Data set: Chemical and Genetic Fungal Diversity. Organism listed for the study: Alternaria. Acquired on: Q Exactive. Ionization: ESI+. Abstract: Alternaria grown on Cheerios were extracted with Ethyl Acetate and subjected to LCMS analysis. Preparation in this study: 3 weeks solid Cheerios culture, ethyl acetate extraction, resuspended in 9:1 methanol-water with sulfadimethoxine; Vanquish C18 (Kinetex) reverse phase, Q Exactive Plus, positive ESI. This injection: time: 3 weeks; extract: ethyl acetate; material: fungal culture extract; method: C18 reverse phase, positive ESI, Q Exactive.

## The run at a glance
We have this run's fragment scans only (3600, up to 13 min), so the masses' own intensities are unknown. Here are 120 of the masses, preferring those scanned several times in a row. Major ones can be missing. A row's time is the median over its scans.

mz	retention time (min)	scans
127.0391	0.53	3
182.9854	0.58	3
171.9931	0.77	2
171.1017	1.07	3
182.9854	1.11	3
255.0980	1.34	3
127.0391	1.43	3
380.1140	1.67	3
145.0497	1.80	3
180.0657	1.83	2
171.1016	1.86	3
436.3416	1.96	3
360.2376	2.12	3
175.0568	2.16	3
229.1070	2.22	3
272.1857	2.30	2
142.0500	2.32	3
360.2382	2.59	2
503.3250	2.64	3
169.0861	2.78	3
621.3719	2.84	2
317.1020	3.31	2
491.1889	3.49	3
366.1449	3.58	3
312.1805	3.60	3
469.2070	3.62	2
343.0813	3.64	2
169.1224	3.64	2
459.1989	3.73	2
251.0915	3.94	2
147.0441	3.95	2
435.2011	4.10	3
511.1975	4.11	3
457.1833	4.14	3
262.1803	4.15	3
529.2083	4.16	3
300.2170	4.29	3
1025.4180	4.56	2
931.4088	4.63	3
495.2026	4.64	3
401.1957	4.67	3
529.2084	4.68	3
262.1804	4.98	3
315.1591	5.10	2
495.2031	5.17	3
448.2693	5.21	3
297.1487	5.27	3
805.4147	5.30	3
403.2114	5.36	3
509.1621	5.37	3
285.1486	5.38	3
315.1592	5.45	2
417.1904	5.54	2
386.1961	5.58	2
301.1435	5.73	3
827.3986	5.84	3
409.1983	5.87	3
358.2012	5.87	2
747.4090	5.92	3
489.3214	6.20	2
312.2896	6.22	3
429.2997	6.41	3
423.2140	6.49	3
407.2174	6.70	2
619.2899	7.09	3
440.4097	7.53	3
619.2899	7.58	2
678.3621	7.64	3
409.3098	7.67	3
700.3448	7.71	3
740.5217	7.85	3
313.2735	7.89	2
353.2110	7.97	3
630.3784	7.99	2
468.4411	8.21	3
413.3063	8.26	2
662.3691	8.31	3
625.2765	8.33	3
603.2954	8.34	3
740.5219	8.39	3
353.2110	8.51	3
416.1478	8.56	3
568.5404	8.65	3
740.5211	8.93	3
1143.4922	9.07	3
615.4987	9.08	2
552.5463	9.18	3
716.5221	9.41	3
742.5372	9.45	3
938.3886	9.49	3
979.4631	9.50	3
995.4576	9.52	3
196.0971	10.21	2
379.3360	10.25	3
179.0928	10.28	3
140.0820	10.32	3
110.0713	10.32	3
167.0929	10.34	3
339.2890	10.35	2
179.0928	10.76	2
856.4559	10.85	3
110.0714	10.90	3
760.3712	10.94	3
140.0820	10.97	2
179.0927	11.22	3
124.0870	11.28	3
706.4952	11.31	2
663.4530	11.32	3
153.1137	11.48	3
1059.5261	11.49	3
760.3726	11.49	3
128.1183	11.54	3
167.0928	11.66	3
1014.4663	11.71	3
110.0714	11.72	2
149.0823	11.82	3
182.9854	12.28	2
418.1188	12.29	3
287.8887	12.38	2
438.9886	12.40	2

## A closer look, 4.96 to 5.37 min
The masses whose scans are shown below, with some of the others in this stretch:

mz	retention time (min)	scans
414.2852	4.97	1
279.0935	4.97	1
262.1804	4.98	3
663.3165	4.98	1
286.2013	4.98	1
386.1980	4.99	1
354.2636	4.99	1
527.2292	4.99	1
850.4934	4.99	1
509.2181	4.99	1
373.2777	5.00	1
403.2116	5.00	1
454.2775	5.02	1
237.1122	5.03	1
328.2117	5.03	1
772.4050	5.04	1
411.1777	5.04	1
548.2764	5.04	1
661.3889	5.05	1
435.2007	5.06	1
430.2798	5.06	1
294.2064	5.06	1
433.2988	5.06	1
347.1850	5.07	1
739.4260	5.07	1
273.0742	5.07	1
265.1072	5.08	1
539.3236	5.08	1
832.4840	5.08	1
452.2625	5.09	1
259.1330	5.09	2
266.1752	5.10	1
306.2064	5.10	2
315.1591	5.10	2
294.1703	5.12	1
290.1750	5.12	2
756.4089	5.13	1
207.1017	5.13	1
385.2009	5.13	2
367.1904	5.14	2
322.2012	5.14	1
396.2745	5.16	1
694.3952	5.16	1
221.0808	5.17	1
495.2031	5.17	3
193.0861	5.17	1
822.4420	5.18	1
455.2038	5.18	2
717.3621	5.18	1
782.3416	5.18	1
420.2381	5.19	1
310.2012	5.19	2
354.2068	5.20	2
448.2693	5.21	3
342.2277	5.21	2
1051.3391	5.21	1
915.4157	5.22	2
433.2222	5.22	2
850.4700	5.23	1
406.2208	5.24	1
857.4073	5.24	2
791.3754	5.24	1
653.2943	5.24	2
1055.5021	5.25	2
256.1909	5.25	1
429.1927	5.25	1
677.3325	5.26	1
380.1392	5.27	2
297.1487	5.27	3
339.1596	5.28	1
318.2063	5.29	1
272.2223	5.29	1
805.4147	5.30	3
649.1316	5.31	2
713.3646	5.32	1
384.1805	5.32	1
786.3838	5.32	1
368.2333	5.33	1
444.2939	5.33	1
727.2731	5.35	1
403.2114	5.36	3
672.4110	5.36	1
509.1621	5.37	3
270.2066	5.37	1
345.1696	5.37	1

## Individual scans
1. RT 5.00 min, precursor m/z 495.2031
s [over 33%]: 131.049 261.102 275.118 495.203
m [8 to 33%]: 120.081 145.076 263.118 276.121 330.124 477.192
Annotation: C29H27N4O4+; most likely C29H26N4O4 as [M+H]+. No structure assigned. Class: Carboxylic acids and derivatives.
Peak assignments:
- 495.203: precursor
- 477.192: C29H25N4O3+ (H2O lost)
- 330.124: C20H16N3O2+
- 275.118: C18H15N2O+
- 263.118: C17H15N2O+
- 261.102: C17H13N2O+
- 145.076: C9H9N2+
- 131.049: C9H7O+
- 120.081: C8H10N+

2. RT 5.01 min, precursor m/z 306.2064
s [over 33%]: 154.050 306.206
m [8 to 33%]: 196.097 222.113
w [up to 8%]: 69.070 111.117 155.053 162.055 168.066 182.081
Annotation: C18H28NO3+; most likely C18H27NO3 as [M+H]+. No structure assigned.
Peak assignments:
- 306.206: precursor
- 222.113: C12H16NO3+ (C6H12 lost)
- 196.097: C10H14NO3+
- 182.081: C9H12NO3+
- 168.066: C8H10NO3+
- 162.055: C9H8NO2+
- 154.050: C7H8NO3+
- 111.117: C8H15+
- 69.070: C5H9+
Candidates for C18H27NO3 [M+H]+, with the chance of each:
- C=CC1(C)CC(C)CC(C)C1c1c(OC)ccn(OC)c1=O (10%)
- CCC1Oc2ccn(OC)c(=O)c2C2C(C)CC(C)CC12C (in silico) (4%)
- CCCC1Oc2ccn(O)c(=O)c2C2C(C)CC(C)CC12C (in silico) (3%)
- something else (83%)

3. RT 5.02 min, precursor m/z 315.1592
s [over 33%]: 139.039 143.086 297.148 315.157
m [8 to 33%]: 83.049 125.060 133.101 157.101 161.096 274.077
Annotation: The ion is C19H23O4+.
Peak assignments:
- 315.157: precursor
- 297.148: C19H21O3+ (H2O lost)
- 161.096: C11H13O+
- 157.101: C12H13+
- 143.086: C11H11+
- 139.039: C7H7O3+
- 133.101: C10H13+
- 125.060: C7H9O2+
- 83.049: C5H7O+

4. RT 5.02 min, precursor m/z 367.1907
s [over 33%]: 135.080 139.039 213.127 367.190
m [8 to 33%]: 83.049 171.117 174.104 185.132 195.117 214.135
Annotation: The ion is C23H27O4+.
Peak assignments:
- 367.190: precursor
- 214.135: C15H18O+•
- 213.127: C15H17O+
- 195.117: C15H15+
- 185.132: C14H17+
- 174.104: C12H14O+•
- 171.117: C13H15+
- 139.039: C7H7O3+
- 135.080: C9H11O+
- 83.049: C5H7O+

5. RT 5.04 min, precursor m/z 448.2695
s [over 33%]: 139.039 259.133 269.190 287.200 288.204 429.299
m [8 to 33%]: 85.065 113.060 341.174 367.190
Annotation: Best ion formula, uncertain: C25H38NO6+.
Peak assignments:
- 367.190: C23H27O4+
- 287.200: C19H27O2+
- 269.190: C19H25O+
- 259.133: C16H19O3+
- 139.039: C7H7O3+
- 113.060: C6H9O2+
- 85.065: C5H9O+
Candidates for C25H34O6 [M+NH4]+, with the chance of each:
- COC(=O)C12CCCC(C)(C)C1CCc1cc(C(C)C)c(OC(C)=O)c(OC(C)=O)c12 (14%)
- something else (86%)

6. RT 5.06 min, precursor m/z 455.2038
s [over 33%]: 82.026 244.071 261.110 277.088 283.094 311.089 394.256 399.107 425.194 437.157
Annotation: Mass differences fit CH2O to 425.194.

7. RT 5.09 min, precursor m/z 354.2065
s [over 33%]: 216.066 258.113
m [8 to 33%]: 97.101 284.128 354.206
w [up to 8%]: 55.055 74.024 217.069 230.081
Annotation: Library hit: CC1CC(C)C2c3c(c(-c4ccc(O)cc4)c[nH]c3=O)OC(C)C2(C)C1; C22H27NO3; [M+H]+. Compound class: Organoheterocyclic compounds > Pyranopyridines.
Peak assignments:
- 354.206: precursor
- 284.128: C17H18NO3+ (C5H10 lost)
- 258.113: C15H16NO3+ (C7H12 lost)
- 230.081: C13H12NO3+
- 216.066: C12H10NO3+

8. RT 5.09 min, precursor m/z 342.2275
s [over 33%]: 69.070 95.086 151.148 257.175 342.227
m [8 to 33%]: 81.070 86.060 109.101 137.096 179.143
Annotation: The ion is C18H32NO5+.
Peak assignments:
- 342.227: precursor
- 257.175: C14H25O4+ (C4H7NO lost)
- 179.143: C12H19O+
- 151.148: C11H19+
- 137.096: C9H13O+
- 109.101: C8H13+
- 95.086: C7H11+
- 86.060: C4H8NO+
- 81.070: C6H9+
- 69.070: C5H9+

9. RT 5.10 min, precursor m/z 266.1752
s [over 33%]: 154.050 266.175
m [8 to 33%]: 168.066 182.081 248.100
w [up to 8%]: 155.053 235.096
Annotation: C15H24NO3+; most likely C15H23NO3 as [M+H]+. No structure assigned.
Peak assignments:
- 266.175: precursor
- 182.081: C9H12NO3+ (C6H12 lost)
- 168.066: C8H10NO3+ (C7H14 lost)
- 154.050: C7H8NO3+

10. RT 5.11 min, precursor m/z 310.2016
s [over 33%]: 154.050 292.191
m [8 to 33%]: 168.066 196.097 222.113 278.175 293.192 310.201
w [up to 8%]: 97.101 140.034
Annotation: C17H28NO4+; most likely C17H27NO4 as [M+H]+. No structure assigned.
Peak assignments:
- 310.201: precursor
- 292.191: C17H26NO3+ (H2O lost)
- 278.175: C16H24NO3+ (CH4O lost)
- 222.113: C12H16NO3+ (C5H12O lost)
- 196.097: C10H14NO3+
- 168.066: C8H10NO3+
- 154.050: C7H8NO3+
- 140.034: C6H6NO3+
- 97.101: C7H13+
Candidates for C17H27NO4 [M+H]+, with the chance of each:
- COn1ccc(O)c(C2C(C)CC(C)CC(C)(O)C2C)c1=O (49%)
- CCC1C(c2c(O)ccn(O)c2=O)C(C)CC(C)CC1(C)O (in silico) (3%)
- something else (48%)

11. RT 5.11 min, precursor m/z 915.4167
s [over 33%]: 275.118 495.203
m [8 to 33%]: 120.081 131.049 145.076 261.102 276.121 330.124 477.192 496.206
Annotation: By mass alone: 145.076 C9H9N2+, 120.081 C8H10N+.

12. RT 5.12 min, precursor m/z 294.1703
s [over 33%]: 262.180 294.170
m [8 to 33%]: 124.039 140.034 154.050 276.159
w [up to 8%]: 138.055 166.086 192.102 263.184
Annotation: The ion is C16H24NO4+.
Peak assignments:
- 294.170: precursor
- 276.159: C16H22NO3+ (H2O lost)
- 192.102: C11H14NO2+
- 166.086: C9H12NO2+
- 154.050: C7H8NO3+
- 140.034: C6H6NO3+
- 138.055: C7H8NO2+
- 124.039: C6H6NO2+

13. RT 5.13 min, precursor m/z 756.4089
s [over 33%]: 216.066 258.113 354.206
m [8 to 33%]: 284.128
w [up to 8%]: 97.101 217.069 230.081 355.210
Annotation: By mass alone: 97.101 C7H13+. Tentative formulas, best first: C43H59NNaO9+, score 0.26.

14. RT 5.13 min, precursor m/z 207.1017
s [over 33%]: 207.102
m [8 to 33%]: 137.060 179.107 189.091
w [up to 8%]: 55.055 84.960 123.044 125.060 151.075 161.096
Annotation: The ion is C12H15O3+.
Peak assignments:
- 207.102: precursor
- 189.091: C12H13O2+ (H2O lost)
- 179.107: C11H15O2+ (CO lost)
- 161.096: C11H13O+ (CH2O2 lost)
- 151.075: C9H11O2+ (C3H4O lost)
- 137.060: C8H9O2+ (C4H6O lost)
- 125.060: C7H9O2+ (C5H6O lost)
- 123.044: C7H7O2+ (C5H8O lost)
- 55.055: C4H7+

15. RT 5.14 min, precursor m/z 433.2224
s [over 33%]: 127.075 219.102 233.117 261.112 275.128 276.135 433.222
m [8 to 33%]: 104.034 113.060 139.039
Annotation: C24H33O7+; most likely C24H32O7 as [M+H]+. No structure assigned.
Peak assignments:
- 433.222: precursor
- 276.135: C16H20O4+•
- 275.128: C16H19O4+
- 261.112: C15H17O4+
- 233.117: C14H17O3+
- 219.102: C13H15O3+
- 139.039: C7H7O3+
- 127.075: C7H11O2+
- 113.060: C6H9O2+

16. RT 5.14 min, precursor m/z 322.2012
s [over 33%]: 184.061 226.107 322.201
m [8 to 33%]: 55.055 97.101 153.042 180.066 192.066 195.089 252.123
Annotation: C18H28NO4+; most likely C18H27NO4 as [M+H]+. No structure assigned.
Peak assignments:
- 322.201: precursor
- 252.123: C13H18NO4+ (C5H10 lost)
- 226.107: C11H16NO4+ (C7H12 lost)
- 195.089: C10H13NO3+•
- 192.066: C10H10NO3+
- 184.061: C8H10NO4+
- 180.066: C9H10NO3+
- 153.042: C7H7NO3+•
- 97.101: C7H13+
- 55.055: C4H7+

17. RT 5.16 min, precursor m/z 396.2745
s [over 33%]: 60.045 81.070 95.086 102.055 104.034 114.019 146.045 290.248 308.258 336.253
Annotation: The ion is C22H38NO5+.
Peak assignments:
- 336.253: C20H34NO3+ (C2H4O2 lost)
- 308.258: C19H34NO2+ (C3H4O3 lost)
- 290.248: C19H32NO+
- 146.045: C5H8NO4+
- 114.019: C4H4NO3+
- 104.034: C3H6NO3+
- 102.055: C4H8NO2+
- 95.086: C7H11+
- 81.070: C6H9+
- 60.045: C2H6NO+

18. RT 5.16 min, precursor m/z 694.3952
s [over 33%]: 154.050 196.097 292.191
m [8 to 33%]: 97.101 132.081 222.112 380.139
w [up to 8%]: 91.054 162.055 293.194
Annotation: By mass alone: 154.050 C7H8NO3+, 132.081 C9H10N+, 97.101 C7H13+, 91.054 C7H7+.

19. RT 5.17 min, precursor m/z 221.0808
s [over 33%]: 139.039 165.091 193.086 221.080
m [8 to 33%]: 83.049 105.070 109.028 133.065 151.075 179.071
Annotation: The ion is C12H13O4+.
Peak assignments:
- 221.080: precursor
- 193.086: C11H13O3+ (CO lost)
- 179.071: C10H11O3+ (C2H2O lost)
- 165.091: C10H13O2+ (C2O2 lost)
- 151.075: C9H11O2+ (C3H2O2 lost)
- 139.039: C7H7O3+ (C5H6O lost)
- 133.065: C9H9O+ (C3H4O3 lost)
- 109.028: C6H5O2+
- 105.070: C8H9+
- 83.049: C5H7O+

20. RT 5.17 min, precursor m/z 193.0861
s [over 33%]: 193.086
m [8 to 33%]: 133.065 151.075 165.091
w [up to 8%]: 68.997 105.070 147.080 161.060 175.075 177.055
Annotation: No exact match. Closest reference: 7,8-dihydroxy-3,5,7-trimethyl-8H-isochromen-6-one, CC1=CC2=C(C)C(=O)C(C)(O)C(O)C2=CO1 ([M+H-H2O]+ 205.0859), shifted by -12.0000 (-C). 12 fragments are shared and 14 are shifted. Ion formula C11H13O3+. The scaffold is a hypothesis.
Peak assignments:
- 193.086: precursor
- 175.075: C11H11O2+ (H2O lost)
- 165.091: C10H13O2+ (CO lost)
- 161.060: C10H9O2+ (CH4O lost)
- 151.075: C9H11O2+ (C2H2O lost)
- 147.080: C10H11O+ (CH2O2 lost)
- 133.065: C9H9O+ (C2H4O2 lost)
- 105.070: C8H9+ (C3H4O3 lost)

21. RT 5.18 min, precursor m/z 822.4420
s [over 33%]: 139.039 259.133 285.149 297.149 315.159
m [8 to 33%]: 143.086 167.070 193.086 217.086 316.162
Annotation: Tentatively Citreoviridin, COc1cc(=O)oc(C=CC=CC=CC(C)=CC2(C)OC(C)C(C)(O)C2O)c1C or a related isomer (C23H30O6, [2M+NH4]+). This ion alone may not settle the call.
Peak assignments:
- 315.159: C19H23O4+
- 297.149: C19H21O3+
- 285.149: C18H21O3+
- 259.133: C16H19O3+
- 217.086: C13H13O3+
- 193.086: C11H13O3+
- 167.070: C9H11O3+
- 143.086: C11H11+
- 139.039: C7H7O3+

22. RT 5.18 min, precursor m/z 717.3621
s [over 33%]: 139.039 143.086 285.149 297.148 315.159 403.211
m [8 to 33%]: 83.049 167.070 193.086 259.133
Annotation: By mass alone: 143.086 C11H11+, 139.039 C7H7O3+, 83.049 C5H7O+. Tentative formulas, best first: C42H53O10+, score 0.23.

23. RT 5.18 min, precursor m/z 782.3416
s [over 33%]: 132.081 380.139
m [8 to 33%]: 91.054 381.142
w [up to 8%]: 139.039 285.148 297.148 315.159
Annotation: By mass alone: 139.039 C7H7O3+, 132.081 C9H10N+, 91.054 C7H7+.

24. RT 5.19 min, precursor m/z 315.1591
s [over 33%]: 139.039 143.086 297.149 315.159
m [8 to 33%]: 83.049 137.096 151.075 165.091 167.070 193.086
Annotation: The ion is C19H23O4+.
Peak assignments:
- 315.159: precursor
- 297.149: C19H21O3+ (H2O lost)
- 193.086: C11H13O3+
- 167.070: C9H11O3+
- 165.091: C10H13O2+
- 151.075: C9H11O2+
- 143.086: C11H11+
- 139.039: C7H7O3+
- 137.096: C9H13O+
- 83.049: C5H7O+

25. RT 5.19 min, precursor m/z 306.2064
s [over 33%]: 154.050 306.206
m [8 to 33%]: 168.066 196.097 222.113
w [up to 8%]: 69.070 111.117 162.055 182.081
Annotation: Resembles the [M+H]+ spectrum of 2-hydroxy-6,6a,8,10-tetramethyl-6,7,8,9,10,10a-hexahydroisochromeno[4,3-c]pyridin-1-one (CC1CC(C)C2c3c(ccn(O)c3=O)OC(C)C2(C)C1, m/z 278.1751); the precursor differs by +C2H4. 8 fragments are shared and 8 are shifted. So [M+H]+ of C18H27NO3. The formula is firmer than the structure.
Peak assignments:
- 306.206: precursor
- 222.113: C12H16NO3+ (C6H12 lost)
- 196.097: C10H14NO3+
- 182.081: C9H12NO3+
- 168.066: C8H10NO3+
- 162.055: C9H8NO2+
- 154.050: C7H8NO3+

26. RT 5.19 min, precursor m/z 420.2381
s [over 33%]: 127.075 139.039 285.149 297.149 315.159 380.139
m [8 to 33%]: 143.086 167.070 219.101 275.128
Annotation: Elutes with scan 21, and together they fit one molecule, C23H30O6, as [2M+NH4]+ there and [M+NH4]+ here. Tentatively Citreoviridin, COc1cc(=O)oc(C=CC=CC=CC(C)=CC2(C)OC(C)C(C)(O)C2O)c1C or a related isomer (C23H30O6, [M+NH4]+).
Peak assignments:
- 315.159: C19H23O4+
- 285.149: C18H21O3+
- 275.128: C16H19O4+
- 219.101: C13H15O3+
- 167.070: C9H11O3+
- 143.086: C11H11+
- 139.039: C7H7O3+
- 127.075: C7H11O2+
Candidates for C23H30O6 [M+NH4]+, with the chance of each:
- Citreoviridin, COc1cc(=O)oc(C=CC=CC=CC(C)=CC2(C)OC(C)C(C)(O)C2O)c1C (25%)
- Citreoviridin 1b, COc1cc(C=CC=CC=CC(C)=CC2(C)OC(C)C(C)(O)C2O)oc(=O)c1C (11%)
- something else (64%)

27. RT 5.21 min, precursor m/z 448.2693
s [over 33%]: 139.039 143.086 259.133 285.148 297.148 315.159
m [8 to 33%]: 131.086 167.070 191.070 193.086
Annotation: Best ion formula, uncertain: C25H38NO6+. A better scan would help confirm this.
Peak assignments:
- 315.159: C19H23O4+
- 285.148: C18H21O3+
- 259.133: C16H19O3+
- 193.086: C11H13O3+
- 191.070: C11H11O3+
- 167.070: C9H11O3+
- 143.086: C11H11+
- 139.039: C7H7O3+
- 131.086: C10H11+

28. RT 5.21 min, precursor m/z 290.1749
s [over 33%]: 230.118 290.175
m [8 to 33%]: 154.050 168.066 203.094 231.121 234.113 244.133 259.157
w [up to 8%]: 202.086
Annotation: The ion is C17H24NO3+.
Peak assignments:
- 290.175: precursor
- 259.157: C16H21NO2+•
- 244.133: C15H18NO2+ (C2H6O lost)
- 234.113: C13H16NO3+ (C4H8 lost)
- 230.118: C14H16NO2+ (C3H8O lost)
- 203.094: C12H13NO2+•
- 202.086: C12H12NO2+ (C5H12O lost)
- 168.066: C8H10NO3+
- 154.050: C7H8NO3+

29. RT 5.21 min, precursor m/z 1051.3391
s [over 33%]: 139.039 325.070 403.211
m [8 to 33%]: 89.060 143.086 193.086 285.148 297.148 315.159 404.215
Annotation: By mass alone: 143.086 C11H11+, 139.039 C7H7O3+, 89.060 C4H9O2+.

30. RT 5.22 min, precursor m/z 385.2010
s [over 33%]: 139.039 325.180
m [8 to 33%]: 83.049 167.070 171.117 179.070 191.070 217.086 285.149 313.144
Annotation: Elutes with scan 21, and together they fit one molecule, C23H30O6, as [2M+NH4]+ there and [M+H-H2O]+ here. That would make the ion C23H29O5+.
Peak assignments:
- 325.180: C21H25O3+ (C2H4O2 lost)
- 313.144: C19H21O4+ (C4H8O lost)
- 285.149: C18H21O3+
- 217.086: C13H13O3+
- 191.070: C11H11O3+
- 179.070: C10H11O3+
- 171.117: C13H15+
- 167.070: C9H11O3+
- 139.039: C7H7O3+
- 83.049: C5H7O+

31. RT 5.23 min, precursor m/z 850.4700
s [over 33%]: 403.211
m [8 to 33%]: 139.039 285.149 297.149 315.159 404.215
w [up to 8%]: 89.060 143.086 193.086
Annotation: By mass alone: 143.086 C11H11+, 139.039 C7H7O3+, 89.060 C4H9O2+.

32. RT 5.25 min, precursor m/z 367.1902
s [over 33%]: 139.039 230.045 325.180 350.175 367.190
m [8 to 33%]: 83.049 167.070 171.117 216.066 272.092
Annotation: Appears at about the same time as scan 21, and together they fit one molecule, C23H30O6, as [2M+NH4]+ there and [M+H-2H2O]+ here. So this ion is probably C23H27O4+.
Peak assignments:
- 367.190: precursor
- 325.180: C21H25O3+ (C2H2O lost)
- 171.117: C13H15+
- 167.070: C9H11O3+
- 139.039: C7H7O3+
- 83.049: C5H7O+

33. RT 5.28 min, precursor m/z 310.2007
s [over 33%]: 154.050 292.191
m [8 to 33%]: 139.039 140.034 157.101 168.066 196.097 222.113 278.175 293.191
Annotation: The ion is C17H28NO4+.
Peak assignments:
- 292.191: C17H26NO3+ (H2O lost)
- 278.175: C16H24NO3+ (CH4O lost)
- 222.113: C12H16NO3+ (C5H12O lost)
- 196.097: C10H14NO3+
- 168.066: C8H10NO3+
- 157.101: C12H13+
- 154.050: C7H8NO3+
- 140.034: C6H6NO3+
- 139.039: C7H7O3+

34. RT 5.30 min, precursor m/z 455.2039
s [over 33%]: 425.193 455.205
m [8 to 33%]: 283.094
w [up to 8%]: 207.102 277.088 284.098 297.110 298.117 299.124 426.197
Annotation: Elutes with scan 15, and the two masses fit one molecule, C24H32O7, as [M+H]+ there and [M+Na]+ here. That would make the ion C24H32NaO7+.
Peak assignments:
- 455.205: precursor
- 425.193: C23H30NaO6+ (CH2O lost)
- 298.117: C16H19NaO4+•
- 297.110: C16H18NaO4+
- 283.094: C15H16NaO4+
- 207.102: C12H15O3+

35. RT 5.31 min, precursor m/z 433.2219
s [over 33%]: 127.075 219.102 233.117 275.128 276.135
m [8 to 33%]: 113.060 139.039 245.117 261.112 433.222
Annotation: C24H33O7+; most likely C24H32O7 as [M+H]+. No structure assigned.
Peak assignments:
- 433.222: precursor
- 276.135: C16H20O4+•
- 275.128: C16H19O4+
- 261.112: C15H17O4+
- 245.117: C15H17O3+
- 233.117: C14H17O3+
- 219.102: C13H15O3+
- 139.039: C7H7O3+
- 127.075: C7H11O2+
- 113.060: C6H9O2+

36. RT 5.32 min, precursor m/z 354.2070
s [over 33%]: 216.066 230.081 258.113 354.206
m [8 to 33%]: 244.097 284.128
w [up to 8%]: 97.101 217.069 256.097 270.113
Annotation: C22H27NO3, [M+H]+, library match (level 2). SMILES CC1CC(C)C2c3c(c(-c4ccc(O)cc4)c[nH]c3=O)OC(C)C2(C)C1.
Peak assignments:
- 354.206: precursor
- 284.128: C17H18NO3+ (C5H10 lost)
- 258.113: C15H16NO3+ (C7H12 lost)
- 244.097: C14H14NO3+
- 230.081: C13H12NO3+
- 216.066: C12H10NO3+

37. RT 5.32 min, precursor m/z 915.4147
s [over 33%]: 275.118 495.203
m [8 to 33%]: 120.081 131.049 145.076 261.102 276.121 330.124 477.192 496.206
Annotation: By mass alone: 145.076 C9H9N2+, 120.081 C8H10N+.

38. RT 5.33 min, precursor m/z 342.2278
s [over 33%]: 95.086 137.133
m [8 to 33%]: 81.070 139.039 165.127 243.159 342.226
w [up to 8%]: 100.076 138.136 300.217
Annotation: The ion is C18H32NO5+.
Peak assignments:
- 342.226: precursor
- 300.217: C16H30NO4+ (C2H2O lost)
- 243.159: C13H23O4+ (C5H9NO lost)
- 165.127: C11H17O+
- 139.039: C7H7O3+
- 137.133: C10H17+
- 100.076: C5H10NO+
- 95.086: C7H11+
- 81.070: C6H9+

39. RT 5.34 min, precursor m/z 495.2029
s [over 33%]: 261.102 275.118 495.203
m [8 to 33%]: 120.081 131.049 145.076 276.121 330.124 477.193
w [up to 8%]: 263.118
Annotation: C29H27N4O4+; most likely C29H26N4O4 as [M+H]+. No structure assigned. Class: Carboxylic acids and derivatives.
Peak assignments:
- 495.203: precursor
- 477.193: C29H25N4O3+ (H2O lost)
- 330.124: C20H16N3O2+
- 275.118: C18H15N2O+
- 263.118: C17H15N2O+
- 261.102: C17H13N2O+
- 145.076: C9H9N2+
- 131.049: C9H7O+
- 120.081: C8H10N+

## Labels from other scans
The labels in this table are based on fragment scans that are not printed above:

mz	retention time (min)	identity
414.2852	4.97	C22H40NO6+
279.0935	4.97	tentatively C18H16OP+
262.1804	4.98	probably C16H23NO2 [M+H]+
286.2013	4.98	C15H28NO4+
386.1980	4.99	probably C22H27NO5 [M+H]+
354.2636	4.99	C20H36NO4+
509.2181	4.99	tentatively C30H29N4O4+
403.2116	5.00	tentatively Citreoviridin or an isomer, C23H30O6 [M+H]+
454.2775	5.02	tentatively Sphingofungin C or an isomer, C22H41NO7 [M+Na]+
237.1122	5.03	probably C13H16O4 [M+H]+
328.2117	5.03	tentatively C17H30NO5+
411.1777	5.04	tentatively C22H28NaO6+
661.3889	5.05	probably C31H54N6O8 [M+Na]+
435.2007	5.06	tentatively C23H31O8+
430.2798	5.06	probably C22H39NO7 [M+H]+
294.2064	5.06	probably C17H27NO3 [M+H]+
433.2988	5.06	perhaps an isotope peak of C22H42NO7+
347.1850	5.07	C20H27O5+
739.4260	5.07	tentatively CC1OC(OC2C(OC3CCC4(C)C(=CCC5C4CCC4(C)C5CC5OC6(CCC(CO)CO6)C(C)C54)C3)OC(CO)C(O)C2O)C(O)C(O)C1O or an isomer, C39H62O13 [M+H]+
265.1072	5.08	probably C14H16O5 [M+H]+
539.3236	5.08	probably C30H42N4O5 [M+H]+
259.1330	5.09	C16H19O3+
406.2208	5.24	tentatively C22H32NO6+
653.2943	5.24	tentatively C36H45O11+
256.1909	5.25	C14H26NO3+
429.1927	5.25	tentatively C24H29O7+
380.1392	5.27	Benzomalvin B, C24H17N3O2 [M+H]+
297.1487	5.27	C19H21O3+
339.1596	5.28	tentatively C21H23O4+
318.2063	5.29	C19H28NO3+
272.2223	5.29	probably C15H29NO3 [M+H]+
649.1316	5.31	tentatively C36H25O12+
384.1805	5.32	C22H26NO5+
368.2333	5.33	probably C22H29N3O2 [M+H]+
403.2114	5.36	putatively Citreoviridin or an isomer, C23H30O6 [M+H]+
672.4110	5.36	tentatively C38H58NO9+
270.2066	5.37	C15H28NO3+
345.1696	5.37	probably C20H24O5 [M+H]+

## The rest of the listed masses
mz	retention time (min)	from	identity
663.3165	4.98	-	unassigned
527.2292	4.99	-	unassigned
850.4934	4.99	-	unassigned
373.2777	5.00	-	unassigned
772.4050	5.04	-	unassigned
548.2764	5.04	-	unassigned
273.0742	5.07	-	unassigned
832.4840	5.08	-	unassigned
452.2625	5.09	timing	probably [M+Na]+ of the molecule that gives 430.2798 (C22H39NO7)
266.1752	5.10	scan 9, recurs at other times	probably C15H23NO3 [M+H]+ (perhaps background, or a peak's tail)
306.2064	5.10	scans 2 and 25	probably C18H27NO3 [M+H]+
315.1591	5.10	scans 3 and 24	C19H23O4+
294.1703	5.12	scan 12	C16H24NO4+
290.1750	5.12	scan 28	C17H24NO3+
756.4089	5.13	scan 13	unassigned
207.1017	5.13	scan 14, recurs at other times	C12H15O3+ (perhaps background, or a peak's tail)
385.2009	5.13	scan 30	C23H29O5+
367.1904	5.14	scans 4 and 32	C23H27O4+
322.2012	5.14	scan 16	probably C18H27NO4 [M+H]+
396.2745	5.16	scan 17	C22H38NO5+
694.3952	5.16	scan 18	unassigned
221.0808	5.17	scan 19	C12H13O4+
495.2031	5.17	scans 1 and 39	probably C29H26N4O4 [M+H]+
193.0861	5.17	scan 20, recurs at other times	C11H13O3+ (perhaps background, or a peak's tail)
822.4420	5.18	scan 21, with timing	probably [2M+NH4]+ of the molecule that gives 420.2381 (tentatively Citreoviridin or an isomer)
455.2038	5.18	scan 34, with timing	probably [M+Na]+ of the molecule that gives 433.2222 (C24H32O7)
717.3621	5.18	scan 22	unassigned
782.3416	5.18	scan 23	unassigned
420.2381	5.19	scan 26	tentatively Citreoviridin or an isomer, C23H30O6 [M+NH4]+
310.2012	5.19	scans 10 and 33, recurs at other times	probably C17H27NO4 [M+H]+ (perhaps background, or a peak's tail)
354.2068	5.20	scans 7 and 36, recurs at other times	putatively CC1CC(C)C2c3c(c(-c4ccc(O)cc4)c[nH]c3=O)OC(C)C2(C)C1, C22H27NO3 [M+H]+ (perhaps background, or a peak's tail)
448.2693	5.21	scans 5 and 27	tentatively C25H38NO6+
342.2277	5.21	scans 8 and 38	C18H32NO5+
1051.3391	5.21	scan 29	unassigned
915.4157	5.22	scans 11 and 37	unassigned
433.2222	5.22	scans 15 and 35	probably C24H32O7 [M+H]+
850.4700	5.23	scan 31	unassigned
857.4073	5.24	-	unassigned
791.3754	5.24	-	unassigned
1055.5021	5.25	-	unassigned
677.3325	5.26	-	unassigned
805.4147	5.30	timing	probably [2M+H]+ of the molecule that gives 403.2114 (putatively Citreoviridin or an isomer)
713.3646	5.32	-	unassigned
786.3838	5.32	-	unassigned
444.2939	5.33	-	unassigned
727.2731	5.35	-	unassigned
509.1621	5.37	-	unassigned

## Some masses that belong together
- At 5.06 min, 2 masses probably come from one molecule, C22H39NO7: 430.2798 [M+H]+ and 452.2625 [M+Na]+.
- At 5.19 min, 2 masses probably come from one molecule, tentatively Citreoviridin or an isomer (C23H30O6): 420.2381 [M+NH4]+ and 822.4420 [2M+NH4]+.
- At 5.22 min, 2 masses probably come from one molecule, C24H32O7: 433.2222 [M+H]+ and 455.2038 [M+Na]+.
- At 5.36 min, 2 masses probably come from one molecule, putatively Citreoviridin or an isomer (C23H30O6): 403.2114 [M+H]+ and 805.4147 [2M+H]+.